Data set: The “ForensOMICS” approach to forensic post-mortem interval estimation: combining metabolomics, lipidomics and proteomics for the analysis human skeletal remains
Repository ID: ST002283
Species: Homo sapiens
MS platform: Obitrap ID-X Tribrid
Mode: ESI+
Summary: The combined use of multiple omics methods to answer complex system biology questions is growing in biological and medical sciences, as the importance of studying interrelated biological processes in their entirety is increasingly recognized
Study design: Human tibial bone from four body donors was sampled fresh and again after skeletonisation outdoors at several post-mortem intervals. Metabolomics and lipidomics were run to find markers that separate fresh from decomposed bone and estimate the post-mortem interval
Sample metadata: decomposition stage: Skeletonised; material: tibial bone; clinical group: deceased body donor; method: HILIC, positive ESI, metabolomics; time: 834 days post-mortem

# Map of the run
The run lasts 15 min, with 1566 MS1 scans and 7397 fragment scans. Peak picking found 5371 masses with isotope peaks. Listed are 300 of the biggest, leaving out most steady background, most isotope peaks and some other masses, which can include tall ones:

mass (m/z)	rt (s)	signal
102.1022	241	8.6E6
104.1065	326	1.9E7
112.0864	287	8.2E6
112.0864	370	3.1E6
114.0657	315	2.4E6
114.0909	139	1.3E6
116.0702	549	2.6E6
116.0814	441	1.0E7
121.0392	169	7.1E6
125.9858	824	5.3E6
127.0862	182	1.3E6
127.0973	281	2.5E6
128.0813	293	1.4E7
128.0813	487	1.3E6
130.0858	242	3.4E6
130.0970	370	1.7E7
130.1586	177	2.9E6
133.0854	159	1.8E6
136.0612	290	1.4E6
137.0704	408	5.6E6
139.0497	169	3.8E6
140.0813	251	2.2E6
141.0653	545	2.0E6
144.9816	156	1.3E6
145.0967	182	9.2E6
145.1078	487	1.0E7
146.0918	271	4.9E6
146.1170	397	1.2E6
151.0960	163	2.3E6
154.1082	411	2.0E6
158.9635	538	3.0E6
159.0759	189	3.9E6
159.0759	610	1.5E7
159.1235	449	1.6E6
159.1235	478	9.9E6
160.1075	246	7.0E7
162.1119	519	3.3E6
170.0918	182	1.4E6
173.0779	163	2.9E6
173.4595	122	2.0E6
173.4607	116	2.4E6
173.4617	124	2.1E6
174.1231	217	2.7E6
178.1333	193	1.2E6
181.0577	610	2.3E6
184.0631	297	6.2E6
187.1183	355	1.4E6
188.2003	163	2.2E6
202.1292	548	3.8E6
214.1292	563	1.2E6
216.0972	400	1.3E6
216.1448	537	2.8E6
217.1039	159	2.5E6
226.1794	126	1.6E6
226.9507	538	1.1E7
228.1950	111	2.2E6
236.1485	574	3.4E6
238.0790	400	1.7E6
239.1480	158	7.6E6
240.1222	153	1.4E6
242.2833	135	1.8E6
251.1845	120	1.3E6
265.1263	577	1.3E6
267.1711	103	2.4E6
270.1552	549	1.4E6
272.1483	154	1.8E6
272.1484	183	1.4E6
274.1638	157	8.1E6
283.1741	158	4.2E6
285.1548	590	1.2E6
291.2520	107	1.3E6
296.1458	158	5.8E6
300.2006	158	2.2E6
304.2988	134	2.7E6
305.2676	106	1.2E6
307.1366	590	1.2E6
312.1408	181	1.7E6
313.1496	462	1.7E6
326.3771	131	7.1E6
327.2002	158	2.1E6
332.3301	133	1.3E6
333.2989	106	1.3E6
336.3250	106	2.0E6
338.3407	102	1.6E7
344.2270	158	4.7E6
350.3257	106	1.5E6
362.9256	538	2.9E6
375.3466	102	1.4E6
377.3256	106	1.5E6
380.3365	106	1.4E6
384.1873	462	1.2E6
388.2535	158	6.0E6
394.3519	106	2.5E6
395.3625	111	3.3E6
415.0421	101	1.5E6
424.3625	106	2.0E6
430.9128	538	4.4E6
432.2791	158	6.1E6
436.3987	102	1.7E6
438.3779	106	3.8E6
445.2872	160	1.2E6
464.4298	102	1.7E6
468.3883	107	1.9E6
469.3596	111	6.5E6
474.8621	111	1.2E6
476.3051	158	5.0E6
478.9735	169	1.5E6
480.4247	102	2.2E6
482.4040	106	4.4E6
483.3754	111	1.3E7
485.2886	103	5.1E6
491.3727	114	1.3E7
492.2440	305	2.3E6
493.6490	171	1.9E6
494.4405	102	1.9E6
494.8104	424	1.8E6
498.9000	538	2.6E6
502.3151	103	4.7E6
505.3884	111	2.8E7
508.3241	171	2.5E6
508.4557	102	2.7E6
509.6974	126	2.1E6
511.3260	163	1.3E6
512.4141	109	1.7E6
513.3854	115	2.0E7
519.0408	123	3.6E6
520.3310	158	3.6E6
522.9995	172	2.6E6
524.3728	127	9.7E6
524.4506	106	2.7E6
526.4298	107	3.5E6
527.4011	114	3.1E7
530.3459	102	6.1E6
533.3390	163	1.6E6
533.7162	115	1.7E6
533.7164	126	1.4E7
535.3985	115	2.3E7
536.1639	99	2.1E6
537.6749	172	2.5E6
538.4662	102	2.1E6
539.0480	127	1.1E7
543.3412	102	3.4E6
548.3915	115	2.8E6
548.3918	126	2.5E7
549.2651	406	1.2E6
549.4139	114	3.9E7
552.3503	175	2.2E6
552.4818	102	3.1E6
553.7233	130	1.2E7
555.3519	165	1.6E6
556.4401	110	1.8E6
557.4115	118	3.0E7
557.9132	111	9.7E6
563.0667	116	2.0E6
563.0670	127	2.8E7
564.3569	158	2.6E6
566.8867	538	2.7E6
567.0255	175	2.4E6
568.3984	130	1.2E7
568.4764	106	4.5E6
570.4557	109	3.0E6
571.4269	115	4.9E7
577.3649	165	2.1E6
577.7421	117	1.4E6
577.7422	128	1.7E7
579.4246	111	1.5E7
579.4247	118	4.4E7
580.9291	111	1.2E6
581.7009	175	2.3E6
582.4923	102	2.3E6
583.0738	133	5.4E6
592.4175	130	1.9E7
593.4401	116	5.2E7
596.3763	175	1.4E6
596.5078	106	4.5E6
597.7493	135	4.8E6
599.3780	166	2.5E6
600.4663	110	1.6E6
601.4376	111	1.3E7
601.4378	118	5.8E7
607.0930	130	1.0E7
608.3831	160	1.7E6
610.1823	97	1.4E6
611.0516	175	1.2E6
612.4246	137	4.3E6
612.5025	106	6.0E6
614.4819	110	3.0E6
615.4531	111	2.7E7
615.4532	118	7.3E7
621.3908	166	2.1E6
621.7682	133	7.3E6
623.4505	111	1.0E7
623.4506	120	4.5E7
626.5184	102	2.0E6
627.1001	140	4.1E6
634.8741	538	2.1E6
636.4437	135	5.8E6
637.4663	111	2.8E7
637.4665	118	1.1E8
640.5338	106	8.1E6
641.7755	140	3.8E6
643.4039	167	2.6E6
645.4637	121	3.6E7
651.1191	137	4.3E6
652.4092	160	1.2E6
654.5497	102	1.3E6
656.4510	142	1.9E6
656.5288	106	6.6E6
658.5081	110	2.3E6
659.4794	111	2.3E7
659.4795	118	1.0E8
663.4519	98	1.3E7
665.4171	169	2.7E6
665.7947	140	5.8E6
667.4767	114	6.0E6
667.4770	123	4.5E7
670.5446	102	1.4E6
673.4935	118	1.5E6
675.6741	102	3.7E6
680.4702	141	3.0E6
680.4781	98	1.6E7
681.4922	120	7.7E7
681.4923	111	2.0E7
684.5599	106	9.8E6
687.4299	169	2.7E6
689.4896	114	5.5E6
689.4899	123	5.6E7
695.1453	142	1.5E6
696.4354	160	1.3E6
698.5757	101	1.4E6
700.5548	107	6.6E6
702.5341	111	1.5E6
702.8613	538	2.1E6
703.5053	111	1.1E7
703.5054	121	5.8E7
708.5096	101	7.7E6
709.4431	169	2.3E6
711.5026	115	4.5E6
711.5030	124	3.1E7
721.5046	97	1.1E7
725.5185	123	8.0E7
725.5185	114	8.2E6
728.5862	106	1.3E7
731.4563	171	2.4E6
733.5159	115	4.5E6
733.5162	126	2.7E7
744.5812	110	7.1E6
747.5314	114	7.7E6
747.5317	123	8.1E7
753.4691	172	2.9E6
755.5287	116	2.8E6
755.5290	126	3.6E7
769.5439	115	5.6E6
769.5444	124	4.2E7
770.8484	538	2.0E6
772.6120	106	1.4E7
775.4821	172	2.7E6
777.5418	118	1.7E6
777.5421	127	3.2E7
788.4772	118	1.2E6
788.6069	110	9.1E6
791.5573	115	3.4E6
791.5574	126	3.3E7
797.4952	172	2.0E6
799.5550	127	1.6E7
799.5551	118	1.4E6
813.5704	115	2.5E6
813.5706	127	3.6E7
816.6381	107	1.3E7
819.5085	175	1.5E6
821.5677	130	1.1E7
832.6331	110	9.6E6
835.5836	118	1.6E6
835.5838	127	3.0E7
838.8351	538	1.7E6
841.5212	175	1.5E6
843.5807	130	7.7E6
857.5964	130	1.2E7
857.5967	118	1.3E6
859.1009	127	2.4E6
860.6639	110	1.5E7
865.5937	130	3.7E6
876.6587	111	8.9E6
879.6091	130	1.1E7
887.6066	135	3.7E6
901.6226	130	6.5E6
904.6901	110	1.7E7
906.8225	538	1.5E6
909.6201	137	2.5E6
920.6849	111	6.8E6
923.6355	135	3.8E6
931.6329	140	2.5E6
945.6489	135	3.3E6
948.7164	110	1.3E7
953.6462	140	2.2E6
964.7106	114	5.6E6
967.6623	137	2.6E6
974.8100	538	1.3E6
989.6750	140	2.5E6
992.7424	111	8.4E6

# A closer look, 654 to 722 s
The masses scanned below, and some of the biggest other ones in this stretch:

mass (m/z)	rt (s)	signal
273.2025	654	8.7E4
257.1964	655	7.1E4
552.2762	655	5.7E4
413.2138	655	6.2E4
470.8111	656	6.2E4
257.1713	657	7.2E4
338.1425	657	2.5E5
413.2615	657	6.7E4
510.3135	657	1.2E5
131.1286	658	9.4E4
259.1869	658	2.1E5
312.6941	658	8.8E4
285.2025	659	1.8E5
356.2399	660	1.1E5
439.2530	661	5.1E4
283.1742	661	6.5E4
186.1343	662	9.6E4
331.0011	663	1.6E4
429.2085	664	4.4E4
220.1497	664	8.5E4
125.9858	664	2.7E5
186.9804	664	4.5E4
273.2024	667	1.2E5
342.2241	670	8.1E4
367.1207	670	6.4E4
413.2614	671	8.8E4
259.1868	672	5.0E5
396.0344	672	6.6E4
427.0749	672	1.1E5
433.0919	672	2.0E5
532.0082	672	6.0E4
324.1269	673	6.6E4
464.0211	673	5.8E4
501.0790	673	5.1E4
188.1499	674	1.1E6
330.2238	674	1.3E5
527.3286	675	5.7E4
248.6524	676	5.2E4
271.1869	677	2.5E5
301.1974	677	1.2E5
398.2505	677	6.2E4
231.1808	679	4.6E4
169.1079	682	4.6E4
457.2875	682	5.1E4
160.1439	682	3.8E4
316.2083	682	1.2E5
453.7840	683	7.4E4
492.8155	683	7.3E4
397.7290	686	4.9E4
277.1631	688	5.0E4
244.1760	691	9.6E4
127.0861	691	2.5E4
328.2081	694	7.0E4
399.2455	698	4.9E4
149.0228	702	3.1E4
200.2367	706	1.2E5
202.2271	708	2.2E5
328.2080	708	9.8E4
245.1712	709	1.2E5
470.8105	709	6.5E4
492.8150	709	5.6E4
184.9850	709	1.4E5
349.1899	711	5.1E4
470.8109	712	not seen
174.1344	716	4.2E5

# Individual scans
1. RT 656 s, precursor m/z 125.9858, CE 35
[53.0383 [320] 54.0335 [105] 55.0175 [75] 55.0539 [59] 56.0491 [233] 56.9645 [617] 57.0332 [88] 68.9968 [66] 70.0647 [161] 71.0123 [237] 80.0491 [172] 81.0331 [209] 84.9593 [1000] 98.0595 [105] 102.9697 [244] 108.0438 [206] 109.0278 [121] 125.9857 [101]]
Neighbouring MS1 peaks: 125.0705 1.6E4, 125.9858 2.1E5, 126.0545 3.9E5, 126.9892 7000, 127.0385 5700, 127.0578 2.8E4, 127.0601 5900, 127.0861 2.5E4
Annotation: Likely calcium adduct ion: CaC3H4NO2+. (p = 0.65) The spectrum may be mixed.

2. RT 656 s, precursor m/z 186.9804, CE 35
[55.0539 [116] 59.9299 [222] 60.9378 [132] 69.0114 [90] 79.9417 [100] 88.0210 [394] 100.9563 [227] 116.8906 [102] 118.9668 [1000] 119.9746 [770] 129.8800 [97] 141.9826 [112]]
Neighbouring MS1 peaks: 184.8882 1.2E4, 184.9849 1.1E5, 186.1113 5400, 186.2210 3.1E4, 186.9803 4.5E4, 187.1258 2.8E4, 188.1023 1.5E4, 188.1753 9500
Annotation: Reads as inorganic or metal-containing ion. (p = 0.80)

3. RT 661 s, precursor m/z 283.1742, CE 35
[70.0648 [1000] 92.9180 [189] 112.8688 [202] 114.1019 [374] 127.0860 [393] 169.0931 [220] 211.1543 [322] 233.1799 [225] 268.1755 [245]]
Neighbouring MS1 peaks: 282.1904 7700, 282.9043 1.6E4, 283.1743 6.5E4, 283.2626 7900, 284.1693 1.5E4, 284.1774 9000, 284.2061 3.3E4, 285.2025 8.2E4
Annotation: No confident match or formula.

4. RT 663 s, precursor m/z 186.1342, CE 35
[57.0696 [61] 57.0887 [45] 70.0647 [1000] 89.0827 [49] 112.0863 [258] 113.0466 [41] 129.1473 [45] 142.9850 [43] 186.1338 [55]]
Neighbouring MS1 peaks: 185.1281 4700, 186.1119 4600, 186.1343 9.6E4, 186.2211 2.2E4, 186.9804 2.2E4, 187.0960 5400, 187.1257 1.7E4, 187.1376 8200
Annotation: Best ion formula, uncertain: C7H16N5O+. (p = 0.68).
Peak assignments:
57.0696 C4H9+
70.0647 C4H8N+
112.0863 C5H10N3+ loss of C2H6N2O
186.1338 precursor

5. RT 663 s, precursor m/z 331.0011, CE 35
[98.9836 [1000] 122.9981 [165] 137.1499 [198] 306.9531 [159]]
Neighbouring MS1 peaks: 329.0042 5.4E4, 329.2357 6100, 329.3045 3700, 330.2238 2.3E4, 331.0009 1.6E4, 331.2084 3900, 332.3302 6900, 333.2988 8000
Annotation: Reads as inorganic or metal-containing ion. (p = 0.65)

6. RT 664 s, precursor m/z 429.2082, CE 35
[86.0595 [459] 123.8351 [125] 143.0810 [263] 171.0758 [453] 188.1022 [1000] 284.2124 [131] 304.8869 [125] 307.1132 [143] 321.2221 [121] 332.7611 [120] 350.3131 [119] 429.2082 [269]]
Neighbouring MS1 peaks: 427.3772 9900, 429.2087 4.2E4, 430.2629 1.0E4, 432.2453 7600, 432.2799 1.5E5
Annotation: Unknown.

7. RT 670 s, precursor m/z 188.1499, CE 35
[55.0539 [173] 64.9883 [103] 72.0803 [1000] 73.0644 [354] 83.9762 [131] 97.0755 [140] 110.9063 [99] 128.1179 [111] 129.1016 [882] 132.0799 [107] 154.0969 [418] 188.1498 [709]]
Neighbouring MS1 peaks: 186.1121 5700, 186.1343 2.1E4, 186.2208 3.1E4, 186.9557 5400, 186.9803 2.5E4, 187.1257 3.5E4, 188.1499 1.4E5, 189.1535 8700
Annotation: Ion C7H18N5O+, likely [M+H]+ of C7H17N5O; structure open. (p = 0.94). Class: Carboxylic acids and derivatives.
Peak assignments:
55.0539 C4H7+
72.0803 C4H10N+
73.0644 C4H9O+
97.0755 C5H9N2+ loss of C2H9N3O
128.1179 C6H14N3+ loss of CH4N2O
129.1016 C6H13N2O+ loss of CH5N3
188.1498 precursor
Chance of each structure for C7H17N5O [M+H]+:
N=C(N)NCCCCNC(=O)CN (in silico) (0.12)
N=C(N)NCC(=O)NCCCCN (in silico) (0.10)
other (0.78)

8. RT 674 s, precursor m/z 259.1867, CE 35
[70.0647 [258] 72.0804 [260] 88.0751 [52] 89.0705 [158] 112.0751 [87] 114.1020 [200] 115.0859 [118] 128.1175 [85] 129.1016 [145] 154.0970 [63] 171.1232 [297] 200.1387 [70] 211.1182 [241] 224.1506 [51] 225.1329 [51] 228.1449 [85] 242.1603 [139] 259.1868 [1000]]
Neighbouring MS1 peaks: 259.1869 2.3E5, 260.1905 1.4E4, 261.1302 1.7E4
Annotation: Ion C10H23N6O2+, likely [M+H]+ of C10H22N6O2; structure open. (p = 0.97). Class: Carboxylic acids and derivatives.
Peak assignments:
70.0647 C4H8N+
72.0804 C4H10N+
88.0751 C4H10NO+
89.0705 C3H9N2O+
112.0751 C6H10NO+
114.1020 C5H12N3+
115.0859 C5H11N2O+
128.1175 C6H14N3+
129.1016 C6H13N2O+
154.0970 C7H12N3O+
171.1232 C7H15N4O+ loss of C3H8N2O
200.1387 C9H18N3O2+ loss of CH5N3
228.1449 C9H18N5O2+ loss of CH5N
242.1603 C10H20N5O2+ loss of NH3
259.1868 precursor

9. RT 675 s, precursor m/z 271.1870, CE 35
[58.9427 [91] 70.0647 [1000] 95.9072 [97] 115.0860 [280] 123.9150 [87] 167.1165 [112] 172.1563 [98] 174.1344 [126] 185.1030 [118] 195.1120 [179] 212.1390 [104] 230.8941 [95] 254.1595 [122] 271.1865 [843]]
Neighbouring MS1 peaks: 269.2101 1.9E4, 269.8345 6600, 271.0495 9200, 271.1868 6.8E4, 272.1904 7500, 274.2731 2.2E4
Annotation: Ion C11H23N6O2+, likely [M+H]+ of C11H22N6O2; structure open. (p = 0.90). Class: Carboxylic acids and derivatives. A better scan would help confirm this.
Peak assignments:
70.0647 C4H8N+
115.0860 C5H11N2O+
167.1165 C9H15N2O+
174.1344 C6H16N5O+ loss of C5H7NO
185.1030 C7H13N4O2+ loss of C4H10N2
212.1390 C10H18N3O2+ loss of CH5N3
254.1595 C11H20N5O2+ loss of NH3
271.1865 precursor

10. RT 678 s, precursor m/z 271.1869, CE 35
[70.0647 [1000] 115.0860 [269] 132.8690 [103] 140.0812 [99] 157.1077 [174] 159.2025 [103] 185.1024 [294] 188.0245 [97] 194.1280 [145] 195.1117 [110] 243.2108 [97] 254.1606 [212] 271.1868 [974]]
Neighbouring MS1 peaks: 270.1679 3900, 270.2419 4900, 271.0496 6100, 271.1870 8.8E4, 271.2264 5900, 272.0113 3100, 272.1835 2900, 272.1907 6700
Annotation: Ion C11H23N6O2+, likely [M+H]+ of C11H22N6O2; structure open. (p = 0.94). Class: Carboxylic acids and derivatives.
Peak assignments:
70.0647 C4H8N+
115.0860 C5H11N2O+
140.0812 C6H10N3O+
157.1077 C6H13N4O+
185.1024 C7H13N4O2+ loss of C4H10N2
194.1280 C10H16N3O+ loss of CH7N3O
254.1606 C11H20N5O2+ loss of NH3
271.1868 precursor
Chance of each structure for C11H22N6O2 [M+H]+:
NC(N)=NCCCC(N)C(=O)NC(=O)C1CCCN1 (in silico) (0.06)
N=C(N)NCCCC(NC(=O)C1CCCN1)C(N)=O (in silico) (0.05)
other (0.89)

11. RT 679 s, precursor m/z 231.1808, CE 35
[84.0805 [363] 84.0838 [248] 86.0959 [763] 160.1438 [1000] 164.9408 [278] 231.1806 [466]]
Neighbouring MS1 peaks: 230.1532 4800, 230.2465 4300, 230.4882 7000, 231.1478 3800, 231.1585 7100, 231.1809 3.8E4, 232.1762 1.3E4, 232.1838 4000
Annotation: Ion formula C10H23N4O2+; adduct and structure open. (p = 0.95).
Peak assignments:
84.0805 C5H10N+
86.0959 C5H12N+
160.1438 C7H18N3O+ loss of C3H5NO
231.1806 precursor

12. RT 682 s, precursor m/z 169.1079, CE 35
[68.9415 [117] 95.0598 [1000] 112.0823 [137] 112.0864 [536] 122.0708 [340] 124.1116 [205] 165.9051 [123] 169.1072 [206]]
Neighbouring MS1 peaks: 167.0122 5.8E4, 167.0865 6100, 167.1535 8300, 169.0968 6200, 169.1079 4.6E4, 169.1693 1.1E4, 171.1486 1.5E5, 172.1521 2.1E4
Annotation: Ion C7H13N4O+, likely [M+H]+ of C7H12N4O; structure open. (p = 0.94).
Peak assignments:
95.0598 C5H7N2+ loss of C2H6N2O
112.0864 C5H10N3+ loss of C2H3NO
122.0708 C6H8N3+ loss of CH5NO
169.1072 precursor
Chance of each structure for C7H12N4O [M+H]+:
2-amino-N-[2-(1H-imidazol-5-yl)ethyl]acetamide, NCC(=O)NCCc1cnc[nH]1 (0.46)
other (0.54)

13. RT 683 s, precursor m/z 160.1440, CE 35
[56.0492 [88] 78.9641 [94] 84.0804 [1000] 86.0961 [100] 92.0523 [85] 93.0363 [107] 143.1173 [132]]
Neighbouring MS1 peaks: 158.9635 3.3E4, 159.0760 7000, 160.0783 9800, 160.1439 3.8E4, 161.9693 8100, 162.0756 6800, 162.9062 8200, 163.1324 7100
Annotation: Ion formula C7H18N3O+; adduct and structure open. (p = 1.00).
Peak assignments:
56.0492 C3H6N+
84.0804 C5H10N+ loss of C2H8N2O
86.0961 C5H12N+ loss of C2H6N2O
143.1173 C7H15N2O+ loss of NH3

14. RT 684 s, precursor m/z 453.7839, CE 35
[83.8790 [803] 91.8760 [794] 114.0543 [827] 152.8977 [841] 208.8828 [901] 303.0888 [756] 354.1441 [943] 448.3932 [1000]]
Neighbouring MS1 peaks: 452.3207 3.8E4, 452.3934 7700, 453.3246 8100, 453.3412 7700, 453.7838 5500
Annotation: Reads as inorganic or metal-containing ion. A better scan would help confirm this. (p = 0.78) The spectrum may be mixed.

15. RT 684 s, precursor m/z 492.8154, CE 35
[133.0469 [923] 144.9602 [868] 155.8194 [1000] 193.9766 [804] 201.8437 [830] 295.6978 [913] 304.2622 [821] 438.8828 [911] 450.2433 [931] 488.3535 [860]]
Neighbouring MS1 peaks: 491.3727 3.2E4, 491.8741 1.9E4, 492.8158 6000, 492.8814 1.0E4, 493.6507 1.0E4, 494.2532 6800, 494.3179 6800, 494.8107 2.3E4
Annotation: Reads as inorganic or metal-containing ion. (p = 0.65) The spectrum may be mixed.

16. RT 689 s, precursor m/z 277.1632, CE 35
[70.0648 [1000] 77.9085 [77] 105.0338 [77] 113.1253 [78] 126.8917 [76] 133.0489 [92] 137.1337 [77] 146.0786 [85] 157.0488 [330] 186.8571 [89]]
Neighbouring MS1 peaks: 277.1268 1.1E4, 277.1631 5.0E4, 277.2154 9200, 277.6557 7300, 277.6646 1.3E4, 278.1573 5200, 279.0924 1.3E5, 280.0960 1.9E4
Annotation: No confident match or formula.

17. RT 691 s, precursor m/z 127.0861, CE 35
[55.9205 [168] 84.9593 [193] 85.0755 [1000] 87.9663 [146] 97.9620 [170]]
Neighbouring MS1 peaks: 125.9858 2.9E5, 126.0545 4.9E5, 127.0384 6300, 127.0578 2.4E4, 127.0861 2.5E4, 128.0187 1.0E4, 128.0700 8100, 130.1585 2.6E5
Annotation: Ion C6H11N2O+, likely [M+H]+ of C6H10N2O; structure open. (p = 0.91).
Peak assignments:
85.0755 C4H9N2+ loss of C2H2O

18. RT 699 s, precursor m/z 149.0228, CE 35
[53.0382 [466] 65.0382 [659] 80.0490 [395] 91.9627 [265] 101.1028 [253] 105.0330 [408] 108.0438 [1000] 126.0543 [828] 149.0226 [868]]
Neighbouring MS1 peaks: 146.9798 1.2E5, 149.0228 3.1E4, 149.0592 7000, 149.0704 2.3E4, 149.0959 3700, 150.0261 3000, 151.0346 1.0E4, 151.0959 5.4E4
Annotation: Ion formula C8H5O3+; adduct and structure open. Some main peaks are unassigned, so the spectrum may be mixed. The spectrum may be mixed.

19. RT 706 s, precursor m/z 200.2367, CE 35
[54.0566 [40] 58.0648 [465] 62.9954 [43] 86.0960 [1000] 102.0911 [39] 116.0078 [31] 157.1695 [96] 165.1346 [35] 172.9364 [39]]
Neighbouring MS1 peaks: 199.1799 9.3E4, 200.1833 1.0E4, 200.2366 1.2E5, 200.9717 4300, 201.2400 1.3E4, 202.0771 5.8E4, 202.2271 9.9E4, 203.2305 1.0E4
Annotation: Ion formula C13H30N+; adduct and structure open. (p = 1.00). Class: Organonitrogen compounds.
Peak assignments:
58.0648 C3H8N+
86.0960 C5H12N+
Chance of each structure for C13H30N [M]+:
diethyl-methyl-octylazanium, CCCCCCCC[N+](C)(CC)CC (0.10)
triethyl(heptyl)azanium, CCCCCCC[N+](CC)(CC)CC (0.04)
other (0.86)

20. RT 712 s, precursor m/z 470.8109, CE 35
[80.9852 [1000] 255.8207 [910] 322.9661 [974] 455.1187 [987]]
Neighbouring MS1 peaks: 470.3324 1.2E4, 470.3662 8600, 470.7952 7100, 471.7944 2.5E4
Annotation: Reads as inorganic or metal-containing ion. (p = 0.65)

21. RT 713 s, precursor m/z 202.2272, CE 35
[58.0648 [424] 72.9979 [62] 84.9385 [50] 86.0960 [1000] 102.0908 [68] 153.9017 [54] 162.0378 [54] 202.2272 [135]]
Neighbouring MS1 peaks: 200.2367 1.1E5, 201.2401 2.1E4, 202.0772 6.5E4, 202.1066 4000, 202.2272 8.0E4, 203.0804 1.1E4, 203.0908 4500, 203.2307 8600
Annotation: Ion C11H28N3+, likely [M+H]+ of C11H27N3; structure open. (p = 0.82).
Peak assignments:
58.0648 C3H8N+
86.0960 C5H12N+
202.2272 precursor
Chance of each structure for C11H27N3 [M+H]+:
2,6,10-Trimethyl-2,6,10-triazaundecane, CN(C)CCCN(C)CCCN(C)C (0.20)
other (0.80)

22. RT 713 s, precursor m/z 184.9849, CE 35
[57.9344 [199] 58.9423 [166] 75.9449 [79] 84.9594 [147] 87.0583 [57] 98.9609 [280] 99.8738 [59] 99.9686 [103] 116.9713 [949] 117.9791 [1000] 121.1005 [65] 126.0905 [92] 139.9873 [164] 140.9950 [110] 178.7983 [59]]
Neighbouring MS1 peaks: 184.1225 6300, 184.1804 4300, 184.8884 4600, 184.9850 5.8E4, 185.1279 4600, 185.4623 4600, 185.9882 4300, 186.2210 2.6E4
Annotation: Reads as inorganic or metal-containing ion. (p = 0.80)

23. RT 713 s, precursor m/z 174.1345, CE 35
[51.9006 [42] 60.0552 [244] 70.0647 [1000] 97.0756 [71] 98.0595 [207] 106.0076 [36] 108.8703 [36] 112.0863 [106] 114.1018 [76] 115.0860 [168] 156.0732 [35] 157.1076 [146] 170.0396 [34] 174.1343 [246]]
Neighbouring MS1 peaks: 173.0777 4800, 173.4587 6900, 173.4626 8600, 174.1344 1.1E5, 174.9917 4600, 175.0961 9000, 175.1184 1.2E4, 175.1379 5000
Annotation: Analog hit: Arginine | N=C(N)NCCCC(N)C(=O)O | [M+H]+ | delta -0.9840 | +HN -O. (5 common, 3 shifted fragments) Likely C6H15N5O, observed as [M+H]+. Treat the relationship as a lead only.
Peak assignments:
70.0647 C4H8N+
97.0756 C5H9N2+ loss of CH7N3O
112.0863 C5H10N3+ loss of CH6N2O
114.1018 C5H12N3+ loss of CH4N2O
115.0860 C5H11N2O+ loss of CH5N3
157.1076 C6H13N4O+ loss of NH3
174.1343 precursor

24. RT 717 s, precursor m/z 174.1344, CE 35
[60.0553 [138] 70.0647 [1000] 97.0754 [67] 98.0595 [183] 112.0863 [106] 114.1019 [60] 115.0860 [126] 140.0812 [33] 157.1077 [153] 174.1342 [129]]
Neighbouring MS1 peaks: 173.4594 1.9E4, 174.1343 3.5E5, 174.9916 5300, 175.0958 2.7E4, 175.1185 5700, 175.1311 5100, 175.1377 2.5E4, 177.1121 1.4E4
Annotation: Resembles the [M+H]+ spectrum of Arginine (N=C(N)NCCCC(N)C(=O)O, m/z 175.1190); the precursor differs by +HN -O. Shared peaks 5, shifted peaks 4. Ion C6H16N5O+, neutral C6H15N5O. Most simply O replaced by NH (such as acid to amide), position undetermined. The formula is firmer than the structure.
Peak assignments:
70.0647 C4H8N+
97.0754 C5H9N2+ loss of CH7N3O
112.0863 C5H10N3+ loss of CH6N2O
114.1019 C5H12N3+ loss of CH4N2O
115.0860 C5H11N2O+ loss of CH5N3
157.1077 C6H13N4O+ loss of NH3
174.1342 precursor

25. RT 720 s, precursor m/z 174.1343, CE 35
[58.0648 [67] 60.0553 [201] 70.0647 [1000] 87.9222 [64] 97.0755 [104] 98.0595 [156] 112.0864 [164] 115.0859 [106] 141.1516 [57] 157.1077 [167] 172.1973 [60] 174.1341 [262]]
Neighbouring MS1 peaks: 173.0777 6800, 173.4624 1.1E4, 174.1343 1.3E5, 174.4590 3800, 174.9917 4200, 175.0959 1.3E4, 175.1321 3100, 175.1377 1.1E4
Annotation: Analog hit: Arginine | N=C(N)NCCCC(N)C(=O)O | [M+H]+ | delta -0.9840 | +HN -O. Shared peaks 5, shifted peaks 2. That gives C6H15N5O ([M+H]+). The scaffold is a hypothesis.
Peak assignments:
70.0647 C4H8N+
97.0755 C5H9N2+ loss of CH7N3O
112.0864 C5H10N3+ loss of CH6N2O
115.0859 C5H11N2O+ loss of CH5N3
157.1077 C6H13N4O+ loss of NH3
174.1341 precursor

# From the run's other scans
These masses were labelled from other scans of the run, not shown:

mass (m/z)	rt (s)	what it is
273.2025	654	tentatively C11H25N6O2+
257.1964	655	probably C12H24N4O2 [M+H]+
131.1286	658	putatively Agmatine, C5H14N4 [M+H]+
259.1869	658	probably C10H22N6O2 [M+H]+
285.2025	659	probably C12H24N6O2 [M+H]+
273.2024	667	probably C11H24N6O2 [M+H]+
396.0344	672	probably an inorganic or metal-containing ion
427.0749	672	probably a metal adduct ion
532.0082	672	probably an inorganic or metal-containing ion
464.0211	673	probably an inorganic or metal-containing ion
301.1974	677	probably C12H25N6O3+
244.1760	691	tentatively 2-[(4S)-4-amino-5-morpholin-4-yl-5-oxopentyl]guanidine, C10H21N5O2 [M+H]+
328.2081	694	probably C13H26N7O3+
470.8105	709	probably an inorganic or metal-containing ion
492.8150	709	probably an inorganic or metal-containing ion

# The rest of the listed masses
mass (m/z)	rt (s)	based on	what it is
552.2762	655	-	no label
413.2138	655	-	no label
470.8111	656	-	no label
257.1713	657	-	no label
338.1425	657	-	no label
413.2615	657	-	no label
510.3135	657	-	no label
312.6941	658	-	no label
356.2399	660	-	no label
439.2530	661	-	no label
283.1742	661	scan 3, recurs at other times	no label (perhaps background, or a peak's tail)
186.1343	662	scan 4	tentatively C7H16N5O+
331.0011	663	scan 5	probably an inorganic or metal-containing ion
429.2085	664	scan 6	no label
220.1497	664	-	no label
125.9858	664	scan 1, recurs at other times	probably a calcium adduct ion (perhaps background, or a peak's tail)
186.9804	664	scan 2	probably an inorganic or metal-containing ion
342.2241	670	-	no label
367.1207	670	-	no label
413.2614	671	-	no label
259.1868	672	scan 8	probably C10H22N6O2 [M+H]+
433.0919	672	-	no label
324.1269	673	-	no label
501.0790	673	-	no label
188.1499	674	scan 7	probably C7H17N5O [M+H]+
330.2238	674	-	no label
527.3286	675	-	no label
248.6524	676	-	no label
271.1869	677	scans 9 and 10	probably C11H22N6O2 [M+H]+
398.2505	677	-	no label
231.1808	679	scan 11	C10H23N4O2+
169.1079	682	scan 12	probably C7H12N4O [M+H]+
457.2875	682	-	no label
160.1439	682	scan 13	C7H18N3O+
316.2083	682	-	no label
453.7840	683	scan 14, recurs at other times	probably an inorganic or metal-containing ion (perhaps background, or a peak's tail)
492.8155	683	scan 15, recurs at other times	probably an inorganic or metal-containing ion (perhaps background, or a peak's tail)
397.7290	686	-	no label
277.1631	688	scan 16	no label
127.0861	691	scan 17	probably C6H10N2O [M+H]+
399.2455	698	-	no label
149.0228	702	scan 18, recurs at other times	probably C8H5O3+ (the spectrum may be mixed) (perhaps background, or a peak's tail)
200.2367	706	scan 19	C13H30N+
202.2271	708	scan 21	probably C11H27N3 [M+H]+
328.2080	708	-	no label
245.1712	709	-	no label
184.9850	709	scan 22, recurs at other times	probably an inorganic or metal-containing ion (perhaps background, or a peak's tail)
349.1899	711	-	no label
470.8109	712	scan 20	probably an inorganic or metal-containing ion (not in the survey scan, so doubtful)
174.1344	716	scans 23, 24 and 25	probably C6H15N5O [M+H]+